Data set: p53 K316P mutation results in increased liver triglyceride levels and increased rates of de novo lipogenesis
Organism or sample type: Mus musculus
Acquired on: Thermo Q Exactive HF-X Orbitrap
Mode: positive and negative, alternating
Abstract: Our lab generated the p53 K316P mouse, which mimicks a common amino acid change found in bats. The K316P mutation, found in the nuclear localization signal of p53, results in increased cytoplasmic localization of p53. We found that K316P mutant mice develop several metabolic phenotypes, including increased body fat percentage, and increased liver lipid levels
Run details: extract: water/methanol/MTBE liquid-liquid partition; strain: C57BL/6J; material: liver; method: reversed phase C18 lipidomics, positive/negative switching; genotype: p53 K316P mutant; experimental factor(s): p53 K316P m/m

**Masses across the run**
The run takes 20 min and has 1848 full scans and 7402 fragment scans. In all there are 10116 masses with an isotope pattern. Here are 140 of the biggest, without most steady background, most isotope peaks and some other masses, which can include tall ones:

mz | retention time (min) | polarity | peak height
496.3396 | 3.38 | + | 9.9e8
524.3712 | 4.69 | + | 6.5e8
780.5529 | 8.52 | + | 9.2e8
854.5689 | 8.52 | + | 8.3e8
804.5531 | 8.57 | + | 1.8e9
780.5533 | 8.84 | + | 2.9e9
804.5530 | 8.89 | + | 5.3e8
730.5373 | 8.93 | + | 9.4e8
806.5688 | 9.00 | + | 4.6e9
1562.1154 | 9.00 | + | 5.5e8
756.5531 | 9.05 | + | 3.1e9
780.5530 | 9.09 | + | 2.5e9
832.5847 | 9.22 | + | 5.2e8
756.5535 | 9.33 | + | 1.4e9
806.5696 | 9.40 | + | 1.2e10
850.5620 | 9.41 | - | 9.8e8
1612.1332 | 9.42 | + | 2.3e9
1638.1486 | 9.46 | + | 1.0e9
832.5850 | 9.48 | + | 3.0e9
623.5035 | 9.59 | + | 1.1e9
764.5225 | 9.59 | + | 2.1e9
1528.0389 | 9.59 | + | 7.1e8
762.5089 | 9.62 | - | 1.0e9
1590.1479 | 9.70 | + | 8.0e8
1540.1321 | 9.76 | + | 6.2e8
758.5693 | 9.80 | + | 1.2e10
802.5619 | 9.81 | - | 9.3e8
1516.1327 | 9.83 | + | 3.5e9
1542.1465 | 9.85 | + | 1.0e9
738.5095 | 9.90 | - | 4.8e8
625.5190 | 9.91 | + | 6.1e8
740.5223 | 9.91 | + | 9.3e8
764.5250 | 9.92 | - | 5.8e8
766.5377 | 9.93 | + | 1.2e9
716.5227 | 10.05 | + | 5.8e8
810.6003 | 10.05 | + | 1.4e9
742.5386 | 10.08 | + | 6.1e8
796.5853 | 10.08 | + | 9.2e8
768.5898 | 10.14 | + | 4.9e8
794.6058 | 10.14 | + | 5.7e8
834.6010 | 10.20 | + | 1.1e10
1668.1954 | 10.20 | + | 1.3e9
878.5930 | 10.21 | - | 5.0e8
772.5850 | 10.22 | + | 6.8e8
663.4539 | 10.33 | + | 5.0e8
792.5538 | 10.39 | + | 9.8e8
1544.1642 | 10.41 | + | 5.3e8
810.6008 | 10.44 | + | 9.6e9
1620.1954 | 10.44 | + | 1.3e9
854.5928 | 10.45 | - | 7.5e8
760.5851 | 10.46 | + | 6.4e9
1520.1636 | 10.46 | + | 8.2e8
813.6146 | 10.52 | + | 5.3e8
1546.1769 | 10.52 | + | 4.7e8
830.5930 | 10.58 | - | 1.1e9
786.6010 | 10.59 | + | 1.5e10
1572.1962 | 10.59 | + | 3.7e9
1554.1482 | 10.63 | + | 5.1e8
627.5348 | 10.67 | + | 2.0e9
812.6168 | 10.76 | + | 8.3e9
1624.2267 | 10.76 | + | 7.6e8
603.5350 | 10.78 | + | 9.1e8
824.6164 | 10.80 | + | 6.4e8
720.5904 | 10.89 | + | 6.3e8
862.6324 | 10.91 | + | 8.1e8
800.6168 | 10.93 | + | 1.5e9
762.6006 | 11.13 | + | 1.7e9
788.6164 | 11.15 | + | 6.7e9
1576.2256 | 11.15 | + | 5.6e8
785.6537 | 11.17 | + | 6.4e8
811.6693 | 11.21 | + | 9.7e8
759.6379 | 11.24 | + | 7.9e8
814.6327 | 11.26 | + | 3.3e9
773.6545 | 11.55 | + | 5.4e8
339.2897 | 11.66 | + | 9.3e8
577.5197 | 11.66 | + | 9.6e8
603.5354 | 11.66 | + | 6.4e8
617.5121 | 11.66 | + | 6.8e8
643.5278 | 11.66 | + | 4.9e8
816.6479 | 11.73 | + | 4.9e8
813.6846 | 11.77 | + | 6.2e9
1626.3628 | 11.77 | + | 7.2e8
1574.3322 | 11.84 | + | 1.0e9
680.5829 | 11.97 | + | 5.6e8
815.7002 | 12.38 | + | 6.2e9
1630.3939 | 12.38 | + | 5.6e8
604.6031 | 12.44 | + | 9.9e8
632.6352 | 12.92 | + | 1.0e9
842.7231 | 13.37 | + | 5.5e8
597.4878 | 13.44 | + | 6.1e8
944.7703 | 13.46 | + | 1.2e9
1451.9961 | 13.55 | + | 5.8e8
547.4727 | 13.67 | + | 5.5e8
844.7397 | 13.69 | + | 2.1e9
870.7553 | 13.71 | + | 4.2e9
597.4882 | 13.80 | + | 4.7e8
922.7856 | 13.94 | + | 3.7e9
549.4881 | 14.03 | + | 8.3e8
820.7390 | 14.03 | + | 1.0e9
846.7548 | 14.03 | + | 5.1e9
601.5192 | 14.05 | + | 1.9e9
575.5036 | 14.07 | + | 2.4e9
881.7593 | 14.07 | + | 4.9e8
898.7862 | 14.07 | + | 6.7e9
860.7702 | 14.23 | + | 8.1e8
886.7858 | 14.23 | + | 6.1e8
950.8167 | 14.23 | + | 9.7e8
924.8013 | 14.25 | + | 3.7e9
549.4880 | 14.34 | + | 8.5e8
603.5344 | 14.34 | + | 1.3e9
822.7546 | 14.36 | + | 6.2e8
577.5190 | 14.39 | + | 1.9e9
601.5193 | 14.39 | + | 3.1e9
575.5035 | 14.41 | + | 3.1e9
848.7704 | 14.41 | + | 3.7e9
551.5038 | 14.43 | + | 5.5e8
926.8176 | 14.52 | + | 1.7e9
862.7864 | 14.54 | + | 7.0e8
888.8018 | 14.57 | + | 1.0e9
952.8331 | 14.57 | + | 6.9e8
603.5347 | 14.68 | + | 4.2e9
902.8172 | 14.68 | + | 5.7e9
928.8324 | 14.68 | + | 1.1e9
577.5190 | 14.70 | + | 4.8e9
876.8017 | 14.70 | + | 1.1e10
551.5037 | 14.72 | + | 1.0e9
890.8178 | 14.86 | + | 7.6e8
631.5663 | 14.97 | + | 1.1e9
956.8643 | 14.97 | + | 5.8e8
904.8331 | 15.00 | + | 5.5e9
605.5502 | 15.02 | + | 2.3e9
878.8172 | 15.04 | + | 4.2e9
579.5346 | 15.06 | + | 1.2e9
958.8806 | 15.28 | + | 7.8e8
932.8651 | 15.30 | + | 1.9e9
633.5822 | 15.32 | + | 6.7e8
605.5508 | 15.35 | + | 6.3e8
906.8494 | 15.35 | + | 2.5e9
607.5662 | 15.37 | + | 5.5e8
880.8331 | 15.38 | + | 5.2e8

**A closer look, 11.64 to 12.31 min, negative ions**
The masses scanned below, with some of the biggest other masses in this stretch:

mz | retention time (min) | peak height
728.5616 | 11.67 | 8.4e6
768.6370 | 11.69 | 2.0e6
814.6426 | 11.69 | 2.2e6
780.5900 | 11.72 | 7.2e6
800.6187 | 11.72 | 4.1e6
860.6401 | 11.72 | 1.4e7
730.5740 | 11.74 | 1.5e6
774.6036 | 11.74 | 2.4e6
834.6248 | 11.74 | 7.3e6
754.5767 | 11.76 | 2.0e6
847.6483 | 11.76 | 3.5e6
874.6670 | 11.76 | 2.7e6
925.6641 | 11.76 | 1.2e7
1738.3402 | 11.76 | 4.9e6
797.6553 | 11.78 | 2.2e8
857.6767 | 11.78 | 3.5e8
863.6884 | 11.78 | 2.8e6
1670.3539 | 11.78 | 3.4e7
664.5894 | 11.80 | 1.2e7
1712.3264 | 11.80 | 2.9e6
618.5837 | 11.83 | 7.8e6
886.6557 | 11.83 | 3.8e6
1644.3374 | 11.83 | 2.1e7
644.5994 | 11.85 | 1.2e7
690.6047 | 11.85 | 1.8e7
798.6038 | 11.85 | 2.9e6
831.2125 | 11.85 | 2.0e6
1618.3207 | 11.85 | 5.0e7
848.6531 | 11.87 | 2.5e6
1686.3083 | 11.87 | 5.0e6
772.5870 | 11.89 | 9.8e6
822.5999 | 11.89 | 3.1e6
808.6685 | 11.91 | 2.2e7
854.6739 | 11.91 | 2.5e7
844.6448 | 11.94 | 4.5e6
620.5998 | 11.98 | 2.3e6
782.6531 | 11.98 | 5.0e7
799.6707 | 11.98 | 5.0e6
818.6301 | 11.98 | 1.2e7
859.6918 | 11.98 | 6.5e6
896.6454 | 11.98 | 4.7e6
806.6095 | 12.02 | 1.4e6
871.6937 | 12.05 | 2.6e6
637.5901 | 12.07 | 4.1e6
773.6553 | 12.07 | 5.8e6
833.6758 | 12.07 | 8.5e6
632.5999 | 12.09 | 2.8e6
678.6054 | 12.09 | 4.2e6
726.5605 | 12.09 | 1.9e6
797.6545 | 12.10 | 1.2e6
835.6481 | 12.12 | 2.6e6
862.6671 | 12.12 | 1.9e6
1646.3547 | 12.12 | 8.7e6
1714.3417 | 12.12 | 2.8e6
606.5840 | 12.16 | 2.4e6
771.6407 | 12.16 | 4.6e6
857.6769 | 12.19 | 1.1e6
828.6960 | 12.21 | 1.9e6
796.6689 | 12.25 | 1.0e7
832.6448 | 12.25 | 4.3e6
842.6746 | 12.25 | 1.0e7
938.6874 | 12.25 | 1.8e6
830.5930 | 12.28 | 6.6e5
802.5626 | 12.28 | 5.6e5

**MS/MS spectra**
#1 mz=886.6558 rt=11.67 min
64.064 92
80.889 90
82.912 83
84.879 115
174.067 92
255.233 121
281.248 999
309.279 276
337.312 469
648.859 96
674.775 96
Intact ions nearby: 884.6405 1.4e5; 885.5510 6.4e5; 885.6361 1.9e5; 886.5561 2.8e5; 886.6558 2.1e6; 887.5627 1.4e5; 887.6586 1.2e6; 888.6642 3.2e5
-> Tentative composition C49H93NO10P-. This scan alone may not settle the call.

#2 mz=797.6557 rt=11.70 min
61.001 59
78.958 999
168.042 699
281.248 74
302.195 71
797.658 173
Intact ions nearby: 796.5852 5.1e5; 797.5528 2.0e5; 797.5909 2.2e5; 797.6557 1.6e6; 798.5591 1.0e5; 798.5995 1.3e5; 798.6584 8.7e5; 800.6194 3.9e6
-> Ion formula C46H90N2O6P-; adduct and structure open. This ion alone may not settle the call.

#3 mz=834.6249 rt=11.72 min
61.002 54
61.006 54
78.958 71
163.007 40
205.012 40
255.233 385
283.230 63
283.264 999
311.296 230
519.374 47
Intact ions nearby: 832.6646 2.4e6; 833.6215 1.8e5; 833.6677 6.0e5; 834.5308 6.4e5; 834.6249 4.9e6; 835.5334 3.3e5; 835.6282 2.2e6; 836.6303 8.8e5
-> Probably PC 36:0, C44H88NO8P, as [M+HCOO]-. Confidence 0.79.
Fragment ions:
  205.012 C3H10O8P-
  255.233 C16H31O2-
  283.230 C17H31O3-
  283.264 C18H35O2-
  311.296 C20H39O2-

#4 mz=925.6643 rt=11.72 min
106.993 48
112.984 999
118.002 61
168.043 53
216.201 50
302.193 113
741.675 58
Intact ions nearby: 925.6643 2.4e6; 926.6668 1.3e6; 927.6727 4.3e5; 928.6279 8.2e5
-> Ion formula C49H95N2NaO10P-; adduct and structure open. This ion alone may not settle the call.

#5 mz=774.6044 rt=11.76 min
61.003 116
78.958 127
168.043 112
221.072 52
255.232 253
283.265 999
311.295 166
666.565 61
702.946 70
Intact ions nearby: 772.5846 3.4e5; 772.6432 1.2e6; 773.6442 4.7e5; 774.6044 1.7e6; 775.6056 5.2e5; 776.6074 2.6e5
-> Likely formula C43H86NO8P ([M-H]-, ion C43H85NO8P-). Confidence 0.89. Likely class: Glycerophospholipids.
Fragment ions:
  168.043 C8H8O4-•
  283.265 C18H35O2-
  666.565 C40H77NO4P-

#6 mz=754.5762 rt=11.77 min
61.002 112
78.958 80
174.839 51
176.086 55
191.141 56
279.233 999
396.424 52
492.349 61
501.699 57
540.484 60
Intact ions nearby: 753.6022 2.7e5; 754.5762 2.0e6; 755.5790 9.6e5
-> Ion formula C43H81NO7P-; adduct and structure open.

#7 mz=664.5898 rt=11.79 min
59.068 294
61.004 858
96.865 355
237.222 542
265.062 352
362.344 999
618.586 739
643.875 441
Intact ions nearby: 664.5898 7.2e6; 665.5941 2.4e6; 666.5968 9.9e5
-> Ion formula C41H78NO5-; adduct and structure open. Some main peaks are unassigned, so the spectrum may be mixed.

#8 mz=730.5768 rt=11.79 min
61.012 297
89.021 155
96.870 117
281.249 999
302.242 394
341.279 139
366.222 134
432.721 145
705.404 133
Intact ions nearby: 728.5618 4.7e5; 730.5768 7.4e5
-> Likely formula C41H82NO7P ([M-H]-, ion C41H81NO7P-). Some main peaks are unassigned, so the spectrum may be mixed.

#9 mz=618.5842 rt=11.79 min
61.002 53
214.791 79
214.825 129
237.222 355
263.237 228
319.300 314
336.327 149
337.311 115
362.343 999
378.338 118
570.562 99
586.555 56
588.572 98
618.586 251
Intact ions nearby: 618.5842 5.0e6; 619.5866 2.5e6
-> Appears at about the same time as scan 7, whose fragments include this mass, so it may be a piece broken off in the ion source. From this scan alone: Likely formula C40H77NO3 ([M-H]-, ion C40H76NO3-). Confidence 0.95. Likely class: Sphingolipids.
Fragment ions:
  336.327 C22H42NO-
  362.343 C24H44NO-
  378.338 C24H44NO2-
  570.562 C39H72NO- (CH4O2 lost)
  618.586 C40H76NO3- (precursor)

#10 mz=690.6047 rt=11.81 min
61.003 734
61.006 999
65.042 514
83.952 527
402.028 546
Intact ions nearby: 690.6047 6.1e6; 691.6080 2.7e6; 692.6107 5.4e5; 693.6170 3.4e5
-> Ion formula C43H80NO5-; adduct and structure open. This ion alone may not settle the call. Some main peaks are unassigned, so the spectrum may be mixed.

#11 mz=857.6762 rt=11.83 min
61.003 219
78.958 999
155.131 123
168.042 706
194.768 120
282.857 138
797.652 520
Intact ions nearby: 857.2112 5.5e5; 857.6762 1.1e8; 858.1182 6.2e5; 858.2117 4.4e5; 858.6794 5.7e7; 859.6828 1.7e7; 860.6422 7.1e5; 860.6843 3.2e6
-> Tentative composition C48H94N2O8P-. This ion alone may not settle the call.

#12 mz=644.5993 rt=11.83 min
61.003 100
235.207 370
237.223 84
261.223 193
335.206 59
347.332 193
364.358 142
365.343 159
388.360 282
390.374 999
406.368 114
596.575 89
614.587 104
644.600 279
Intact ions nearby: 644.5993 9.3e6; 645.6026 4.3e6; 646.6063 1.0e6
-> Tentatively the lipid Cer 42:3;O2 (C42H79NO3, [M-H]-). Confidence 0.65.
Fragment ions:
  235.207 C16H27O-
  237.223 C16H29O-
  261.223 C18H29O-
  347.332 C24H43O-
  365.343 C24H45O2-
  388.360 C26H46NO-
  390.374 C26H48NO-
  644.600 C42H78NO3- (precursor)

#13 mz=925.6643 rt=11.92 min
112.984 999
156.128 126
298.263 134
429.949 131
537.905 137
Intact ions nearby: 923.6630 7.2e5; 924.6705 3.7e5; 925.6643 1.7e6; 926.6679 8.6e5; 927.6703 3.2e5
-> Appears at about the same time as scan 11, and the two masses fit one molecule, C47H93N2O6P, as [M+HCOO]- there and [M+HCOO+HCOONa]- here. The ion is then C49H95N2NaO10P-.

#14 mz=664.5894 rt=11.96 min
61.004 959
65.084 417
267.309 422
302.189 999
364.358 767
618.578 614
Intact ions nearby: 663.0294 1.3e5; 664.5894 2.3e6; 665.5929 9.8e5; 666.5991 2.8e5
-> Elutes with scan 9, and together they fit one molecule, C40H77NO3, as [M-H]- there and [M+HCOO]- here. The ion is then C41H78NO5-.

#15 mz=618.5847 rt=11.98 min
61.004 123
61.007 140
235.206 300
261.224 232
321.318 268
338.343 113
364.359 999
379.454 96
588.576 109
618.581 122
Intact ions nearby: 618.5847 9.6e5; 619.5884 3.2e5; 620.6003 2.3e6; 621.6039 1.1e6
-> Appears at about the same time as scan 7, whose fragments include this mass, so it may be a piece broken off in the ion source. From this scan alone: Tentatively the lipid Cer 40:2;O2 (C40H77NO3, [M-H]-). Confidence 0.63.
Fragment ions:
  261.224 C18H29O-
  321.318 C22H41O-
  338.343 C22H44NO-
  364.359 C24H46NO-
  588.576 C39H74NO2- (CH2O lost)
  618.581 C40H76NO3- (precursor)

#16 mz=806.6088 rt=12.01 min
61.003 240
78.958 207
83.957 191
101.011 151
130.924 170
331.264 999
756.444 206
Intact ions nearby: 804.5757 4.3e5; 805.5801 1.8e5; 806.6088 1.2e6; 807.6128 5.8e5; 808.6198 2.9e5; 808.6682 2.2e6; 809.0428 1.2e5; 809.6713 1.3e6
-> Tentative composition C47H85NO7P-. This scan alone may not settle the call.

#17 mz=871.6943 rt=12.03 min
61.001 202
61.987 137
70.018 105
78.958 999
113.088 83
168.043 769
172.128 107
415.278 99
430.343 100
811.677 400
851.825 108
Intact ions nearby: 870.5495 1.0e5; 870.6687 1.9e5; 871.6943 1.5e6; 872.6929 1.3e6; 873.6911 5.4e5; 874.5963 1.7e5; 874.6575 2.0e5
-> SM 43:2;O2, C48H95N2O6P, [M+HCOO]-; sphingomyelin by its class-specific fragments. Only the total of carbons and double bonds is known.
Fragment ions:
  168.043 C8H8O4-•

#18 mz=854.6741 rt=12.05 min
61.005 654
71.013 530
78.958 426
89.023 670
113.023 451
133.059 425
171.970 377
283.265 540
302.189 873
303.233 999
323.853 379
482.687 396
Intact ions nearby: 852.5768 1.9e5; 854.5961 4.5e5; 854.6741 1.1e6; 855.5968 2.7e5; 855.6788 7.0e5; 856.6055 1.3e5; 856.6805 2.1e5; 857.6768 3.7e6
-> Tentative composition C49H92NO10-.

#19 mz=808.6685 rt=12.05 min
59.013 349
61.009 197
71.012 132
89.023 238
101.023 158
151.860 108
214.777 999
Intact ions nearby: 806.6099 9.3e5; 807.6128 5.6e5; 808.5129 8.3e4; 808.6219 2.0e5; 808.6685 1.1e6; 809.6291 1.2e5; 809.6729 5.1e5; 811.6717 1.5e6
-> Elutes with scan 18, and together they fit one molecule, C48H91NO8, as [M+HCOO]- there and [M-H]- here. That would make the ion C48H90NO8-.

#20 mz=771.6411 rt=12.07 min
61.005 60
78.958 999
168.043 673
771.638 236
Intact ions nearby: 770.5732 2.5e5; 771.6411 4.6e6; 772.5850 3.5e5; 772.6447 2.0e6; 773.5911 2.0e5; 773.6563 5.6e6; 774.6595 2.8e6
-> Tentative composition C44H88N2O6P-. This scan alone may not settle the call.

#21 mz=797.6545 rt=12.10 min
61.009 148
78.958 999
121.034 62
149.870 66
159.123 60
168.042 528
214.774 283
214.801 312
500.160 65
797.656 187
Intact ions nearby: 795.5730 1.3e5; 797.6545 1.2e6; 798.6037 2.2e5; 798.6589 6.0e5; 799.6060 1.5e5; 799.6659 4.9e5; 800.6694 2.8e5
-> Tentative composition C46H90N2O6P-.

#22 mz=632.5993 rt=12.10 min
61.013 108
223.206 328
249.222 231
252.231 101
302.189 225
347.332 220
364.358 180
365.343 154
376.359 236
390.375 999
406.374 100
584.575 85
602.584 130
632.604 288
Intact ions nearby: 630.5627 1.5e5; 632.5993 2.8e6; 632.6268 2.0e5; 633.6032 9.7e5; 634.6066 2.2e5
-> Lipid Cer 41:2;O2 (C41H79NO3, [M-H]-); chains and positions are not fixed. Confidence 0.96.
Fragment ions:
  347.332 C24H43O-
  364.358 C24H46NO-
  365.343 C24H45O2-
  376.359 C25H46NO-
  390.375 C26H48NO-
  632.604 C41H78NO3- (precursor)

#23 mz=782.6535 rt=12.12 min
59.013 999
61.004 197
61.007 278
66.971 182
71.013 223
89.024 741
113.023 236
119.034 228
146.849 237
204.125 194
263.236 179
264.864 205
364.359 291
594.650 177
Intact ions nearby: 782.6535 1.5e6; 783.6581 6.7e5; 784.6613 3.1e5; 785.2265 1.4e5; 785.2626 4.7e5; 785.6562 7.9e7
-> Ion formula C46H88NO8-; adduct and structure open. This scan alone may not settle the call.

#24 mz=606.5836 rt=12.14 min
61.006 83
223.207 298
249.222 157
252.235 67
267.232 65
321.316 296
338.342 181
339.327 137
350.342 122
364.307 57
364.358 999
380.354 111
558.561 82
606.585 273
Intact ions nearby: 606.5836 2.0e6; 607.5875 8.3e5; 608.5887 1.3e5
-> Likely formula C39H77NO3 ([M-H]-, ion C39H76NO3-). Confidence 0.98. Likely class: Sphingolipids.
Fragment ions:
  223.207 C15H27O-
  252.235 C16H30NO-
  321.316 C22H41O-
  364.358 C24H46NO-
  380.354 C24H46NO2-
  606.585 C39H76NO3- (precursor)

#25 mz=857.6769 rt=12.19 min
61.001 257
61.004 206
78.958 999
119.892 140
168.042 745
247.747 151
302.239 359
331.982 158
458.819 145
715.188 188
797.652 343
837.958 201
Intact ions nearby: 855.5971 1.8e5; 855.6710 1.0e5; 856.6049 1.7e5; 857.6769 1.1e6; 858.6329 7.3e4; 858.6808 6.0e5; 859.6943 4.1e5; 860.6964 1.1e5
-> Ion formula C48H94N2O8P-; adduct and structure open. This scan alone may not settle the call.

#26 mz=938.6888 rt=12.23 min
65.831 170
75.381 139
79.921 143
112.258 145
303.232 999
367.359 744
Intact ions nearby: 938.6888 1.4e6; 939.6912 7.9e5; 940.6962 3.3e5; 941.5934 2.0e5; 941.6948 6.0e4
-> Tentative composition C53H97NO10P-. This scan alone may not settle the call.

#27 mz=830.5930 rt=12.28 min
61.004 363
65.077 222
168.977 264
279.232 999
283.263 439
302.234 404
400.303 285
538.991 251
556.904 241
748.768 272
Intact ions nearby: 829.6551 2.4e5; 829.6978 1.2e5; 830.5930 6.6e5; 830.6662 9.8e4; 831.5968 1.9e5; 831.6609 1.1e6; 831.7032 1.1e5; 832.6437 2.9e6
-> Tentative composition C45H85NO10P-. This scan alone may not settle the call.

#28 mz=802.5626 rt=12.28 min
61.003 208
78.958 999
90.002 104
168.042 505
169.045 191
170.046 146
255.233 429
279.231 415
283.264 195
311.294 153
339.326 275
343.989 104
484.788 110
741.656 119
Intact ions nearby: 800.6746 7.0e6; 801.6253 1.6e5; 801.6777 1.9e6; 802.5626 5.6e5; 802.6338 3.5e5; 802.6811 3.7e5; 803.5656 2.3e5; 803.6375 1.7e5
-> Tentative composition C43H81NO10P-. The spectrum may be mixed.

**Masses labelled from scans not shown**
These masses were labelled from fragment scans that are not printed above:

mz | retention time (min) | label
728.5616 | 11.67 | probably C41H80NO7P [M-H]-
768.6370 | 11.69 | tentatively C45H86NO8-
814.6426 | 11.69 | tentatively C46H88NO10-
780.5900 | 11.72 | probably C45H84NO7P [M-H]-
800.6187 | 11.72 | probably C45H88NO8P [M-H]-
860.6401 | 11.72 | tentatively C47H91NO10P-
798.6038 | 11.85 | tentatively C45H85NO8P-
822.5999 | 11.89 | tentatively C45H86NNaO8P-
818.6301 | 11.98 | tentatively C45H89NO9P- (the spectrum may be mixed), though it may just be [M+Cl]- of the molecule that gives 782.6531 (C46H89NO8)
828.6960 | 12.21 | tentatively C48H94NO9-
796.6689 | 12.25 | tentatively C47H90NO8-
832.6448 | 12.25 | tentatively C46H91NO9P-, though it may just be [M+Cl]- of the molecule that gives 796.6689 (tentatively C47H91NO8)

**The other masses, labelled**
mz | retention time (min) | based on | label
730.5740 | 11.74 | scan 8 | probably C41H82NO7P [M-H]- (the spectrum may be mixed)
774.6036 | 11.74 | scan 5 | probably C43H86NO8P [M-H]-
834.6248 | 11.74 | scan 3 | likely PC 36:0, C44H88NO8P [M+HCOO]-
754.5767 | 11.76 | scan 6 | probably C43H81NO7P-
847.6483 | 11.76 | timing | probably [M+Cl]- of the molecule that gives 857.6767 (tentatively C47H93N2O6P)
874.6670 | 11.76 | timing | probably [M+NO3]- of the molecule that gives 857.6767 (tentatively C47H93N2O6P)
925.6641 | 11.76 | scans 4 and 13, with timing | probably [M+HCOO+HCOONa]- of the molecule that gives 857.6767 (tentatively C47H93N2O6P)
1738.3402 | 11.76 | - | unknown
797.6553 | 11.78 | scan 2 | probably C46H90N2O6P-
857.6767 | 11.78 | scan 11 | tentatively C48H94N2O8P-, which with 847.6483, 874.6670 and 925.6641 fits [M+HCOO]- of C47H93N2O6P
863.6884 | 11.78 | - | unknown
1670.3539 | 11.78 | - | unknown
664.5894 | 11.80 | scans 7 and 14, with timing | probably [M+HCOO]- of the molecule that gives 618.5837 (tentatively Cer 40:2;O2)
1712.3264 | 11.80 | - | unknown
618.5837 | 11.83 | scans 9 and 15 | tentatively Cer 40:2;O2, C40H77NO3 [M-H]-
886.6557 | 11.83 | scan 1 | tentatively C49H93NO10P-
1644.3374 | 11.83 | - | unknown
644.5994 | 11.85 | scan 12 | tentatively Cer 42:3;O2, C42H79NO3 [M-H]-
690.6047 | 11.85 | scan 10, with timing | probably [M+HCOO]- of the molecule that gives 644.5994 (tentatively Cer 42:3;O2)
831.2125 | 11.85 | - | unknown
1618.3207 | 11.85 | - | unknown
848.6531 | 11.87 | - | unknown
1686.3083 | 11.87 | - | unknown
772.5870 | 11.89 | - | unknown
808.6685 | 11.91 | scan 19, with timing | probably [M-H]- of the molecule that gives 854.6739 (tentatively C48H91NO8)
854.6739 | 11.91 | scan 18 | tentatively C49H92NO10-, which with 808.6685 and 844.6448 fits [M+HCOO]- of C48H91NO8
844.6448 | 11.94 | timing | probably [M+Cl]- of the molecule that gives 854.6739 (tentatively C48H91NO8)
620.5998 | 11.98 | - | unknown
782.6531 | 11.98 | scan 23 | probably C46H88NO8-, which with 896.6454 fits [M-H]- of C46H89NO8
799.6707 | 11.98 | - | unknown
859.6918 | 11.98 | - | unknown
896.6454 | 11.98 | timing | probably [M+CF3COO]- of the molecule that gives 782.6531 (C46H89NO8)
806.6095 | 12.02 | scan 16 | tentatively C47H85NO7P-
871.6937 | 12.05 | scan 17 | SM 43:2;O2, C48H95N2O6P [M+HCOO]-
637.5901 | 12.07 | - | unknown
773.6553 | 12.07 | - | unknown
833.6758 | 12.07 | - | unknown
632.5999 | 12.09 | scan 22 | Cer 41:2;O2, C41H79NO3 [M-H]-
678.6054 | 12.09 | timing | probably [M+HCOO]- of the molecule that gives 632.5999 (Cer 41:2;O2)
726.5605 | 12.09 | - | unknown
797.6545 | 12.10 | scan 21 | tentatively C46H90N2O6P-
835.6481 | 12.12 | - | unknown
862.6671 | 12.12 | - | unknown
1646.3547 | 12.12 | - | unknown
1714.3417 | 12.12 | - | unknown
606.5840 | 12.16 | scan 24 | probably C39H77NO3 [M-H]-
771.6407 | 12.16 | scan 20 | tentatively C44H88N2O6P-
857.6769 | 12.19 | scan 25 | probably C48H94N2O8P-
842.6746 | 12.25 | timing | probably [M+HCOO]- of the molecule that gives 796.6689 (tentatively C47H91NO8)
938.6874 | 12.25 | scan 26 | tentatively C53H97NO10P-
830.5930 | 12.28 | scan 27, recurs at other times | tentatively C45H85NO10P- (perhaps background, or a peak's tail)
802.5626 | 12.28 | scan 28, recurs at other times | tentatively C43H81NO10P- (the spectrum may be mixed) (perhaps background, or a peak's tail)

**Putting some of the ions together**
- At 11.78 min, 4 masses probably come from one molecule, C47H93N2O6P: 857.6767 [M+HCOO]-, 847.6483 [M+Cl]-, 874.6670 [M+NO3]- and 925.6641 [M+HCOO+HCOONa]-.
- At 11.83 min, 2 masses probably come from one molecule, tentatively Cer 40:2;O2 (C40H77NO3): 618.5837 [M-H]- and 664.5894 [M+HCOO]-.
- At 11.85 min, 2 masses probably come from one molecule, tentatively Cer 42:3;O2 (C42H79NO3): 644.5994 [M-H]- and 690.6047 [M+HCOO]-.
- At 11.91 min, 3 masses probably come from one molecule, C48H91NO8: 854.6739 [M+HCOO]-, 808.6685 [M-H]- and 844.6448 [M+Cl]-.
- At 11.98 min, 2 masses probably come from one molecule, C46H89NO8: 782.6531 [M-H]- and 896.6454 [M+CF3COO]-.
- At 12.09 min, 2 masses probably come from one molecule, Cer 41:2;O2 (C41H79NO3): 632.5999 [M-H]- and 678.6054 [M+HCOO]-.
- At 12.25 min, 2 masses probably come from one molecule, C47H91NO8: 796.6689 [M-H]- and 842.6746 [M+HCOO]-.